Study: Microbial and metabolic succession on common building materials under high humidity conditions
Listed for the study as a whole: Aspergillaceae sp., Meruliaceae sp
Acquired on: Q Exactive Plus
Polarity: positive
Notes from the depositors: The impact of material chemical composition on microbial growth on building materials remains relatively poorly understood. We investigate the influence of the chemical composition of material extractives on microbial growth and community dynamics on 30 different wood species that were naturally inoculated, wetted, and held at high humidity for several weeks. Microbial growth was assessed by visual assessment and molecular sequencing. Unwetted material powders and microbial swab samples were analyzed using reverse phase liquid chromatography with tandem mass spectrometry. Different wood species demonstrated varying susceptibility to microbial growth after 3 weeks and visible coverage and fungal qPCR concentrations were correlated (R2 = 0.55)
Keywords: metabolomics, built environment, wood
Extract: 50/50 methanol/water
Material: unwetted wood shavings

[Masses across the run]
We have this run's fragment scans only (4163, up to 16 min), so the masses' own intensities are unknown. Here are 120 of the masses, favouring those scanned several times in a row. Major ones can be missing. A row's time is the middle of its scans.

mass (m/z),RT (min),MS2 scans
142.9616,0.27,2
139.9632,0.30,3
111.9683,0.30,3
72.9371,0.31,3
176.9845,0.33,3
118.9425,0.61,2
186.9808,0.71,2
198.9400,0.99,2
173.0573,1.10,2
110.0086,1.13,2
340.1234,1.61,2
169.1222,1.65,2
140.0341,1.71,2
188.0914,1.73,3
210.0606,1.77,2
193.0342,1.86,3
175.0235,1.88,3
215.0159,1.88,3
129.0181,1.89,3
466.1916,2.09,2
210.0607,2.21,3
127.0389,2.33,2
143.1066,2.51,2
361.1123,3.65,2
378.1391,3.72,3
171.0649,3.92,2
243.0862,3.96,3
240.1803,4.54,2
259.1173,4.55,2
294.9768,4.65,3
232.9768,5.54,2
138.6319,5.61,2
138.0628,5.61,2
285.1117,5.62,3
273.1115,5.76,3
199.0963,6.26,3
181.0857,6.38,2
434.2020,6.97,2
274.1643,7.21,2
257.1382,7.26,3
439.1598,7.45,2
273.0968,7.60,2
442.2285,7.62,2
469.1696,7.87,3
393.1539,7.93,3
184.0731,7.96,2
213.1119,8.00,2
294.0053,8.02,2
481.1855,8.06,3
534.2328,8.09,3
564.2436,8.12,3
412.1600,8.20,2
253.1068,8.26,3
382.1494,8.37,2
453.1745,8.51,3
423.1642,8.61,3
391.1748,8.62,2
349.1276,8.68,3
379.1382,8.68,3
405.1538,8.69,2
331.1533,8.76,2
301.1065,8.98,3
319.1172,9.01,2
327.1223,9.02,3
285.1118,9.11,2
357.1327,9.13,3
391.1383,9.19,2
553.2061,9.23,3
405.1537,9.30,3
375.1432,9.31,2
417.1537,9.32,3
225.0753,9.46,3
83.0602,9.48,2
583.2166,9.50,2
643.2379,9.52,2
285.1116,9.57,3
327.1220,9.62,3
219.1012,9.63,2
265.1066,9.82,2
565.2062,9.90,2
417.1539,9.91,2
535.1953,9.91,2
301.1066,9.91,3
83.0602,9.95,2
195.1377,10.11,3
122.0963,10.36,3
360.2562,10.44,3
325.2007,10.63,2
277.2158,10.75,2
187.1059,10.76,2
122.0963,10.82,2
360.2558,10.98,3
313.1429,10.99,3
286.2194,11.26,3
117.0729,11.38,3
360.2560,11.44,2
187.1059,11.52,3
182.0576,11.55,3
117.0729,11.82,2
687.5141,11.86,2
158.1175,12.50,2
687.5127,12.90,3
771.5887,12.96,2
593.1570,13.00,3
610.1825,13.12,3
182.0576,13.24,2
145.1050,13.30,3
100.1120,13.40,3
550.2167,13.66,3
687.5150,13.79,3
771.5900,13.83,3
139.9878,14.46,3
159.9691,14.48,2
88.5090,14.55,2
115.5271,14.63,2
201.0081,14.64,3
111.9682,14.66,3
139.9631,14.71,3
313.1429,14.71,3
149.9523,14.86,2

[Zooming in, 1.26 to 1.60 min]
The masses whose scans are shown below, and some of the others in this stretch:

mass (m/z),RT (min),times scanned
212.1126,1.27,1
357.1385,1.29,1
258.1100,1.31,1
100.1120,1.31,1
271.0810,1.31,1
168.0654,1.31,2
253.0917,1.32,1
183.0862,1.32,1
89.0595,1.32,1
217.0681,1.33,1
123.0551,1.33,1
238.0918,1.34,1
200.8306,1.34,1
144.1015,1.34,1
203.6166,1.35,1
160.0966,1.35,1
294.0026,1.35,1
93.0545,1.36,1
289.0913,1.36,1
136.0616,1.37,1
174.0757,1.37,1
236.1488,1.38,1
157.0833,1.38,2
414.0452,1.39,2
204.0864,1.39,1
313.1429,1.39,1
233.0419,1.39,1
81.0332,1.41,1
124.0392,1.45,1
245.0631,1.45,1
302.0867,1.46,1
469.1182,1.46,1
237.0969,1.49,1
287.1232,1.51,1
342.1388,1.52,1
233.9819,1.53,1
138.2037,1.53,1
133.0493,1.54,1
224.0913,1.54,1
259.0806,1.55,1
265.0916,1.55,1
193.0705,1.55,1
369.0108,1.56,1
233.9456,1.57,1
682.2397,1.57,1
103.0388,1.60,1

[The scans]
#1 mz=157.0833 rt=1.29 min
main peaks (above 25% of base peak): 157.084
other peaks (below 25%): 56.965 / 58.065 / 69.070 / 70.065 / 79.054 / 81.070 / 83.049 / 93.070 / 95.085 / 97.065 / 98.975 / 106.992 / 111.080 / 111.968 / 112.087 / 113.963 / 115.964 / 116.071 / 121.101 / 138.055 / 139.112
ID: By mass alone: 116.071 C5H10NO2+, 112.087 C5H10N3+, 83.049 C5H7O+. Formula: undetermined. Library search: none.

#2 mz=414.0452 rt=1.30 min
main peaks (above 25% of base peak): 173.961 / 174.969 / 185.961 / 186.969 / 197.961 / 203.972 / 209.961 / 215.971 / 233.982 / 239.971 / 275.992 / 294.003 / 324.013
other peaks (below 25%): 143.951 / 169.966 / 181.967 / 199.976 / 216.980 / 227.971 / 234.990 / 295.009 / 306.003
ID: Reads as inorganic or metal-containing ion.

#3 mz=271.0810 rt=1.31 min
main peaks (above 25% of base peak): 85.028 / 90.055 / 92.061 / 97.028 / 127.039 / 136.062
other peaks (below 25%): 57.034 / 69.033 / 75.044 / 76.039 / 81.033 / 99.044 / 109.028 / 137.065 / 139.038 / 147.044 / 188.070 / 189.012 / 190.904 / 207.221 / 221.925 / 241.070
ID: Ion formula probably C12H15O7+. Some main peaks are unassigned, so the spectrum may be mixed.

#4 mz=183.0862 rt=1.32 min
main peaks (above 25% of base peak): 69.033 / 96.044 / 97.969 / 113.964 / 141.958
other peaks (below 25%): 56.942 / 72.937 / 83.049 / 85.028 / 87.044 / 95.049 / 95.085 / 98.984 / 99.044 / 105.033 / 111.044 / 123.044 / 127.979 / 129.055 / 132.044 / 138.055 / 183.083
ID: The ion is C6H15O6+. Some main peaks are unassigned, so the spectrum may be mixed.

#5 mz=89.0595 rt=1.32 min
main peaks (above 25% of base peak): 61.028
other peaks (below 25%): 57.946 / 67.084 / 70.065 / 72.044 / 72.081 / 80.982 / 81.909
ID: The ion is C4H9O2+. Possibly formed in the source.
Peak assignments:
  61.028 C2H5O2+

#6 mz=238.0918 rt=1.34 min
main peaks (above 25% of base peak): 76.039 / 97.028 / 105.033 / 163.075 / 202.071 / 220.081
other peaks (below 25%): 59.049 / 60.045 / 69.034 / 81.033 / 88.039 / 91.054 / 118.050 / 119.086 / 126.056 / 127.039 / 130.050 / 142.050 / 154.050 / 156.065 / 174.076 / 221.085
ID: Ion C8H16NO7+, likely [M+H]+ of C8H15NO7; structure open. Likely class: Carboxylic acids and derivatives.
Peak assignments:
  220.081 C8H14NO6+
  202.071 C8H12NO5+
  174.076 C7H12NO4+
  156.065 C7H10NO3+
  154.050 C7H8NO3+
  142.050 C6H8NO3+
  130.050 C5H8NO3+
  127.039 C6H7O3+
  126.056 C6H8NO2+
  118.050 C4H8NO3+
  105.033 C7H5O+
  97.028 C5H5O2+
  91.054 C7H7+
  88.039 C3H6NO2+
  81.033 C5H5O+
  76.039 C2H6NO2+
  69.034 C4H5O+
  60.045 C2H6NO+
  59.049 C3H7O+

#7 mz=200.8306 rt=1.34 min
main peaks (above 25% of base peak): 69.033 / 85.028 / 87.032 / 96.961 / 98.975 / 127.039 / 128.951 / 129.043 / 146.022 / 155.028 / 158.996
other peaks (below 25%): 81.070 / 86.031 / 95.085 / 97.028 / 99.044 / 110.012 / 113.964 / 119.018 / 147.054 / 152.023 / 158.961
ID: Formula: undetermined. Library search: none.

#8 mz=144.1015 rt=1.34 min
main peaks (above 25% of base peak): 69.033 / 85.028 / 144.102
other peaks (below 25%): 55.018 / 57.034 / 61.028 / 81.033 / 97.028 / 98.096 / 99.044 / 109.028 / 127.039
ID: The ion is C7H14NO2+.
Peak assignments:
  144.102 C7H14NO2+ (precursor)
  99.044 C5H7O2+
  98.096 C6H12N+
  85.028 C4H5O2+
  81.033 C5H5O+
  69.033 C4H5O+
  61.028 C2H5O2+
  57.034 C3H5O+
  55.018 C3H3O+

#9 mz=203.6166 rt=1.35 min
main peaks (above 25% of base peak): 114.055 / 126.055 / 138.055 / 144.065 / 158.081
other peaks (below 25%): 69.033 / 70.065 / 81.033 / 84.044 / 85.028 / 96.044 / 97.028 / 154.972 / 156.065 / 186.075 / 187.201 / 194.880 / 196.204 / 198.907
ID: Formula: undetermined. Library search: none.

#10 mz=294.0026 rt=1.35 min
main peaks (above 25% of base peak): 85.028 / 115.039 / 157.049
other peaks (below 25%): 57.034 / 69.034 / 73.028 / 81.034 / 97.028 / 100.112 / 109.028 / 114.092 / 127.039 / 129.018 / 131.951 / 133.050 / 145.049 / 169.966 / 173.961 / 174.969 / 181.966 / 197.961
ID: By mass alone: 157.049 C7H9O4+, 129.018 C5H5O4+, 127.039 C6H7O3+, 115.039 C5H7O3+, 97.028 C5H5O2+, 85.028 C4H5O2+, 73.028 C3H5O2+, 69.034 C4H5O+. Formula: undetermined. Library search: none.

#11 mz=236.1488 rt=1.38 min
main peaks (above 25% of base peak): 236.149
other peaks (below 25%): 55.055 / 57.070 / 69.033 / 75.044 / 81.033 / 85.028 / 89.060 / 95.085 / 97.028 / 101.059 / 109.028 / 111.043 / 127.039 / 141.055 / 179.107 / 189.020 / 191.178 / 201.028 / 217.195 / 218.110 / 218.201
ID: Formula candidates: C10H22NO5+ 0.59. Assuming C10H22NO5+: assigned ions: 141.055 C7H9O3+, 127.039 C6H7O3+, 111.043 C6H7O2+, 109.028 C6H5O2+, 101.059 C5H9O2+, 97.028 C5H5O2+, 95.085 C7H11+, 89.060 C4H9O2+, 85.028 C4H5O2+, 81.033 C5H5O+, 75.044 C3H7O2+, 69.033 C4H5O+, 57.070 C4H9+, 55.055 C4H7+. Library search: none.

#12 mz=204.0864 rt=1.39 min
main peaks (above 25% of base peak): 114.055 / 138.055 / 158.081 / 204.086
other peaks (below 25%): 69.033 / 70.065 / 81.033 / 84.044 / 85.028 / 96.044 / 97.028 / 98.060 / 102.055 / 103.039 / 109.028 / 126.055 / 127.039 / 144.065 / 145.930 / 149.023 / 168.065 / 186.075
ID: The ion is C8H14NO5+.
Structure candidates for C8H13NO5 [M+H]+, most likely first:
  1-(3-carboxy-3-hydroxypropyl)azetidine-2-carboxylic acid, O=C(O)C(O)CCN1CCC1C(=O)O, p=0.36
  other, p=0.64
Peak assignments:
  204.086 C8H14NO5+ (precursor)
  186.075 C8H12NO4+
  168.065 C8H10NO3+
  158.081 C7H12NO3+
  144.065 C6H10NO3+
  138.055 C7H8NO2+
  127.039 C6H7O3+
  126.055 C6H8NO2+
  114.055 C5H8NO2+
  109.028 C6H5O2+
  103.039 C4H7O3+
  102.055 C4H8NO2+
  98.060 C5H8NO+
  97.028 C5H5O2+
  96.044 C5H6NO+
  85.028 C4H5O2+
  84.044 C4H6NO+
  81.033 C5H5O+
  70.065 C4H8N+
  69.033 C4H5O+

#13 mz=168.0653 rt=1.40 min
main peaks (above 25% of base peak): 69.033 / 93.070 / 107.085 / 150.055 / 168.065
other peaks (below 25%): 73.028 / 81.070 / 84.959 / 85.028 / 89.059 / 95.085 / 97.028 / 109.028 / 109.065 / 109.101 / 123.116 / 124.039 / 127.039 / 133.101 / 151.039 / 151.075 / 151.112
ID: The ion is C8H10NO3+.
Peak assignments:
  168.065 C8H10NO3+ (precursor)
  151.039 C8H7O3+
  150.055 C8H8NO2+
  127.039 C6H7O3+
  124.039 C6H6NO2+
  109.065 C7H9O+
  109.028 C6H5O2+
  97.028 C5H5O2+
  93.070 C7H9+
  85.028 C4H5O2+
  81.070 C6H9+
  73.028 C3H5O2+
  69.033 C4H5O+

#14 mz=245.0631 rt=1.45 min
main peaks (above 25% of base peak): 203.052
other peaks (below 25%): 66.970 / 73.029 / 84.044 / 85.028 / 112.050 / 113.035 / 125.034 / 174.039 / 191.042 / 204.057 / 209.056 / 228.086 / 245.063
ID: Ion C8H14NaO7+, likely [M+Na]+ of C8H14O7; structure open. Another ion of the same compound would help confirm this.
Peak assignments:
  245.063 C8H14NaO7+ (precursor)
  203.052 C6H12NaO6+
  85.028 C4H5O2+

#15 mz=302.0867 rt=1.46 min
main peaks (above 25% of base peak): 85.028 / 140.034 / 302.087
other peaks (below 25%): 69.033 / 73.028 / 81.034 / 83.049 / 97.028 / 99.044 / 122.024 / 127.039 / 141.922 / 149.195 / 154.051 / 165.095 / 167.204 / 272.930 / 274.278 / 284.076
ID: Ion C12H16NO8+, likely [M+H]+ of C12H15NO8; structure open.
Structure candidates for C12H15NO8 [M+H]+, most likely first:
  O=C(O)c1cn(C2OC(CO)C(O)C(O)C2O)ccc1=O (in silico), p=0.10
  O=C(O)c1cnccc1OC1OC(CO)C(O)C(O)C1O, p=0.07
  other, p=0.83
Peak assignments:
  302.087 C12H16NO8+ (precursor)
  284.076 C12H14NO7+
  140.034 C6H6NO3+
  127.039 C6H7O3+
  122.024 C6H4NO2+
  99.044 C5H7O2+
  97.028 C5H5O2+
  85.028 C4H5O2+
  81.034 C5H5O+
  73.028 C3H5O2+
  69.033 C4H5O+

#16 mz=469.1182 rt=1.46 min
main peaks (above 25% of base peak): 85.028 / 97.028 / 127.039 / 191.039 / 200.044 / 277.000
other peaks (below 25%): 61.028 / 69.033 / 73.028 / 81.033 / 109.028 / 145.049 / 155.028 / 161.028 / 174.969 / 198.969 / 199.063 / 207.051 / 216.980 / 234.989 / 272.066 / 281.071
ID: By mass alone: 127.039 C6H7O3+, 109.028 C6H5O2+, 97.028 C5H5O2+, 85.028 C4H5O2+, 81.033 C5H5O+, 73.028 C3H5O2+, 69.033 C4H5O+, 61.028 C2H5O2+. Formula: undetermined. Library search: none.

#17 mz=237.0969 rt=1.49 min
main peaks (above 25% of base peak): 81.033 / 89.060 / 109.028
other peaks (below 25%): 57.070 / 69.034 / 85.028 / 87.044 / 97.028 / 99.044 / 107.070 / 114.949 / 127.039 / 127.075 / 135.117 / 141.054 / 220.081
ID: Ion C9H17O7+, likely [M+H]+ of C9H16O7; structure open. Likely class: Organooxygen compounds.
Structure candidates for C9H16O7 [M+H]+, most likely first:
  COC1C(O)C(O)C(O)C(O)C1OC(C)=O, p=0.18
  [(3R,6R)-3,4,6-trihydroxy-5-methoxyoxan-2-yl]methyl acetate, COC1C(O)OC(COC(C)=O)C(O)C1O, p=0.05
  other, p=0.77
Peak assignments:
  141.054 C7H9O3+
  127.075 C7H11O2+
  127.039 C6H7O3+
  109.028 C6H5O2+
  107.070 C4H11O3+
  99.044 C5H7O2+
  97.028 C5H5O2+
  89.060 C4H9O2+
  87.044 C4H7O2+
  85.028 C4H5O2+
  81.033 C5H5O+
  69.034 C4H5O+
  57.070 C4H9+

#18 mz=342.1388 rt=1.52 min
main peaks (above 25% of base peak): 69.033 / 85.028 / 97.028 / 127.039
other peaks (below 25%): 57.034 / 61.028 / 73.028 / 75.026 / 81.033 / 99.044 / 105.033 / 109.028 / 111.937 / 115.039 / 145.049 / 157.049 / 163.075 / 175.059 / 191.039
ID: Ion C12H24NO10+, likely [M+NH4]+ of C12H20O10; structure open.
Structure candidates for C12H20O10 [M+NH4]+, most likely first:
  bis-fructose 2',1:2,1'-dianhydride, OCC1OC2(COC3(CO2)OC(CO)C(O)C3O)C(O)C1O, p=0.11
  OCC1OC(O)C(O)C(O)C1OC1OC2COC(C2O)C1O, p=0.10
  OCC1OC2OCC3(OCC(O)C(O)C3O)OC2C(O)C1O, p=0.10
  OCC1OC2OC3C(OC(CO)C(O)C3O)OC2C(O)C1O, p=0.10
  OCC1OC2OCC3(OC(CO)C(O)C3O)OC2C(O)C1O, p=0.09
  other, p=0.50
Peak assignments:
  175.059 C7H11O5+
  163.075 C10H11O2+
  145.049 C6H9O4+
  127.039 C6H7O3+
  115.039 C5H7O3+
  109.028 C6H5O2+
  105.033 C7H5O+
  99.044 C5H7O2+
  97.028 C5H5O2+
  85.028 C4H5O2+
  81.033 C5H5O+
  73.028 C3H5O2+
  69.033 C4H5O+
  61.028 C2H5O2+
  57.034 C3H5O+

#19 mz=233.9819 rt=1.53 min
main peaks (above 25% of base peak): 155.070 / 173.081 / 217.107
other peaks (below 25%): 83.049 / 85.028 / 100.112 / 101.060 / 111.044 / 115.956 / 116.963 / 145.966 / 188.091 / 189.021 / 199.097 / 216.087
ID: Formula: undetermined. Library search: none.

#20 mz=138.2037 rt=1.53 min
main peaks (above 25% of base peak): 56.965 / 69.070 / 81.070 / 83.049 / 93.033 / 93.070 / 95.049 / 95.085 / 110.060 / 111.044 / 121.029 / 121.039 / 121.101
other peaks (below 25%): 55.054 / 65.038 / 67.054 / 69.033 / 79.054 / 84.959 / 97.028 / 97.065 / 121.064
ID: Formula: undetermined. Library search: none.

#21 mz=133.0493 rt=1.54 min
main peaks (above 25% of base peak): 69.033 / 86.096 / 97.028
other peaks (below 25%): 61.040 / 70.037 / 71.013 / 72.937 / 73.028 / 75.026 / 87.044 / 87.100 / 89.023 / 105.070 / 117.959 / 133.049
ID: Precursor loses 2 H2O to 97.028, C2H4O2 to 73.028, CH2O2 + H2O to 69.033. By mass alone: 87.044 C4H7O2+, 73.028 C3H5O2+, 71.013 C3H3O2+, 69.033 C4H5O+. Formula: undetermined. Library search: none.

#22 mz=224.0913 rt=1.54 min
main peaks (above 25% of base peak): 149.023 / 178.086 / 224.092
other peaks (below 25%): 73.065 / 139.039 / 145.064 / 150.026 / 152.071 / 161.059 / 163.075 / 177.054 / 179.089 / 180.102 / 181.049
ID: Ion C11H14NO4+, likely [M+H]+ of C11H13NO4; structure open.
Peak assignments:
  224.092 C11H14NO4+ (precursor)
  180.102 C10H14NO2+
  178.086 C10H12NO2+
  177.054 C10H9O3+
  161.059 C10H9O2+
  152.071 C8H10NO2+
  149.023 C8H5O3+
  145.064 C10H9O+

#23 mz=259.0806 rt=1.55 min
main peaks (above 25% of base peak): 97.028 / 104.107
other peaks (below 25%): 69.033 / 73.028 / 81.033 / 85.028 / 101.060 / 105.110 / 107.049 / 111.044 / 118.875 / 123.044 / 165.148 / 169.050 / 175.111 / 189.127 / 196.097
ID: Ion formula probably C11H15O7+. Possibly formed in the source.
Peak assignments:
  169.050 C8H9O4+
  123.044 C7H7O2+
  111.044 C6H7O2+
  107.049 C7H7O+
  101.060 C5H9O2+
  97.028 C5H5O2+
  85.028 C4H5O2+
  81.033 C5H5O+
  73.028 C3H5O2+
  69.033 C4H5O+

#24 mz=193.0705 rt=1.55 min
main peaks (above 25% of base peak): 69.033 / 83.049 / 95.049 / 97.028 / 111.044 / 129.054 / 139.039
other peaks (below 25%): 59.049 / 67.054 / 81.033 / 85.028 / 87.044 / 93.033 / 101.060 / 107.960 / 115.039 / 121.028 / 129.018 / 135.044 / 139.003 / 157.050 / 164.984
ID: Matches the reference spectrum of Quinic acid. Formula C7H12O6, ion [M+H]+, structure O=C(O)C1(O)CC(O)C(O)C(O)C1. Belongs to Organic oxygen compounds > Organooxygen compounds.
Peak assignments:
  157.050 C7H9O4+
  139.039 C7H7O3+
  129.054 C6H9O3+
  121.028 C7H5O2+
  115.039 C5H7O3+
  111.044 C6H7O2+
  101.060 C5H9O2+
  97.028 C5H5O2+
  95.049 C6H7O+
  93.033 C6H5O+
  85.028 C4H5O2+
  83.049 C5H7O+
  69.033 C4H5O+
  67.054 C5H7+

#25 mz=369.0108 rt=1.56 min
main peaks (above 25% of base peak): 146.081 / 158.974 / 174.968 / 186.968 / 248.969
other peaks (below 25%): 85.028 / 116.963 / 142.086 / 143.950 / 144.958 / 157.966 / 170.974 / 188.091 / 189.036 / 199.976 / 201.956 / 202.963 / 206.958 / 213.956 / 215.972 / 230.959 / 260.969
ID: Reads as inorganic or metal-containing ion.

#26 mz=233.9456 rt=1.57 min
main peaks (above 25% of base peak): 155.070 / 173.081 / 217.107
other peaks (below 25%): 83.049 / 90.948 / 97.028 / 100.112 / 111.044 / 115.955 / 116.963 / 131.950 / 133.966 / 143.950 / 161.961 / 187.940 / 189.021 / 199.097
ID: Formula: undetermined. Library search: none.

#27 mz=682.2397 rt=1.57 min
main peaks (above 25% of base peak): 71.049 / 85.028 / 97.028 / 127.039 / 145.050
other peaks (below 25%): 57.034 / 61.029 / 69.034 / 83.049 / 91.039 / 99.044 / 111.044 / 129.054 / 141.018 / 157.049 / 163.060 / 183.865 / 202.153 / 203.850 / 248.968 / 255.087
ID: Ion formula probably C24H44NO21+. Likely class: Organooxygen compounds.
Peak assignments:
  255.087 C12H15O6+
  163.060 C6H11O5+
  145.050 C6H9O4+
  141.018 C6H5O4+
  129.054 C6H9O3+
  127.039 C6H7O3+
  111.044 C6H7O2+
  97.028 C5H5O2+
  91.039 C3H7O3+
  85.028 C4H5O2+
  83.049 C5H7O+
  71.049 C4H7O+
  61.029 C2H5O2+

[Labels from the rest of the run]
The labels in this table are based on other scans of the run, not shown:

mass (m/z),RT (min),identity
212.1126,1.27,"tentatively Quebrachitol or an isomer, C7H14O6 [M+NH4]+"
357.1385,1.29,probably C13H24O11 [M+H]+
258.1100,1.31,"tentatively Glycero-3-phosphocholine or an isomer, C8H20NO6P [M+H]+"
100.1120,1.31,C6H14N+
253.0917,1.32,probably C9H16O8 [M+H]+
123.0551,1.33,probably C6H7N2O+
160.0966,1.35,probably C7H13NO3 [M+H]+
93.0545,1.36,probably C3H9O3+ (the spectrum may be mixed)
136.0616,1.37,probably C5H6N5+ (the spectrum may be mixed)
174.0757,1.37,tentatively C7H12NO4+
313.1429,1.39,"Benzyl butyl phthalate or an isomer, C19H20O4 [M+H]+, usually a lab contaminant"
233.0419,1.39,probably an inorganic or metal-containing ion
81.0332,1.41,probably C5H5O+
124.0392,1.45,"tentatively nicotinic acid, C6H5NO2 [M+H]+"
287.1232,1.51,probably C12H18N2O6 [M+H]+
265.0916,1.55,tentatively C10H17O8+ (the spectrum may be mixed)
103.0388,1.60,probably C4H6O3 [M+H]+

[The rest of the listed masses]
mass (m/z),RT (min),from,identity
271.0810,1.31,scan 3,tentatively C12H15O7+ (the spectrum may be mixed)
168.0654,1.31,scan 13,C8H10NO3+
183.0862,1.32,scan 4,probably C6H15O6+ (the spectrum may be mixed)
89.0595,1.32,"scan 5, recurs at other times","C4H9O2+ (perhaps background, or a peak's tail)"
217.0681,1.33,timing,probably [M+Na]+ of the molecule that gives 212.1126 (tentatively Quebrachitol or an isomer)
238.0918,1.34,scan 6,probably C8H15NO7 [M+H]+
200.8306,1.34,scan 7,unassigned
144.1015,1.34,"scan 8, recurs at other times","C7H14NO2+ (perhaps background, or a peak's tail)"
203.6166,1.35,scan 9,unassigned
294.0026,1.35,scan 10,unassigned
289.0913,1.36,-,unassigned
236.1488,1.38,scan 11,unassigned
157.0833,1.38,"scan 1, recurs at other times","unassigned (perhaps background, or a peak's tail)"
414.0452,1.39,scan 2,probably an inorganic or metal-containing ion
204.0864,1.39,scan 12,C8H14NO5+
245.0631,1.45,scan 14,probably C8H14O7 [M+Na]+
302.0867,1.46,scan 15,probably C12H15NO8 [M+H]+
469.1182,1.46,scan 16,unassigned
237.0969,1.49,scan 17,probably C9H16O7 [M+H]+
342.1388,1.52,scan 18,probably C12H20O10 [M+NH4]+
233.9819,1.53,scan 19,unassigned
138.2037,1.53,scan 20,unassigned
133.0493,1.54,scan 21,unassigned
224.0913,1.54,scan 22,probably C11H13NO4 [M+H]+
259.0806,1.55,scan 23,tentatively C11H15O7+
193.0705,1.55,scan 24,"putatively Quinic acid, C7H12O6 [M+H]+"
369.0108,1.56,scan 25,probably an inorganic or metal-containing ion
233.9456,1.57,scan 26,unassigned
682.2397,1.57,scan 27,tentatively C24H44NO21+

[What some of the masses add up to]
- At 1.27 min, 2 masses probably come from one molecule, tentatively Quebrachitol or an isomer (C7H14O6): 212.1126 [M+NH4]+ and 217.0681 [M+Na]+.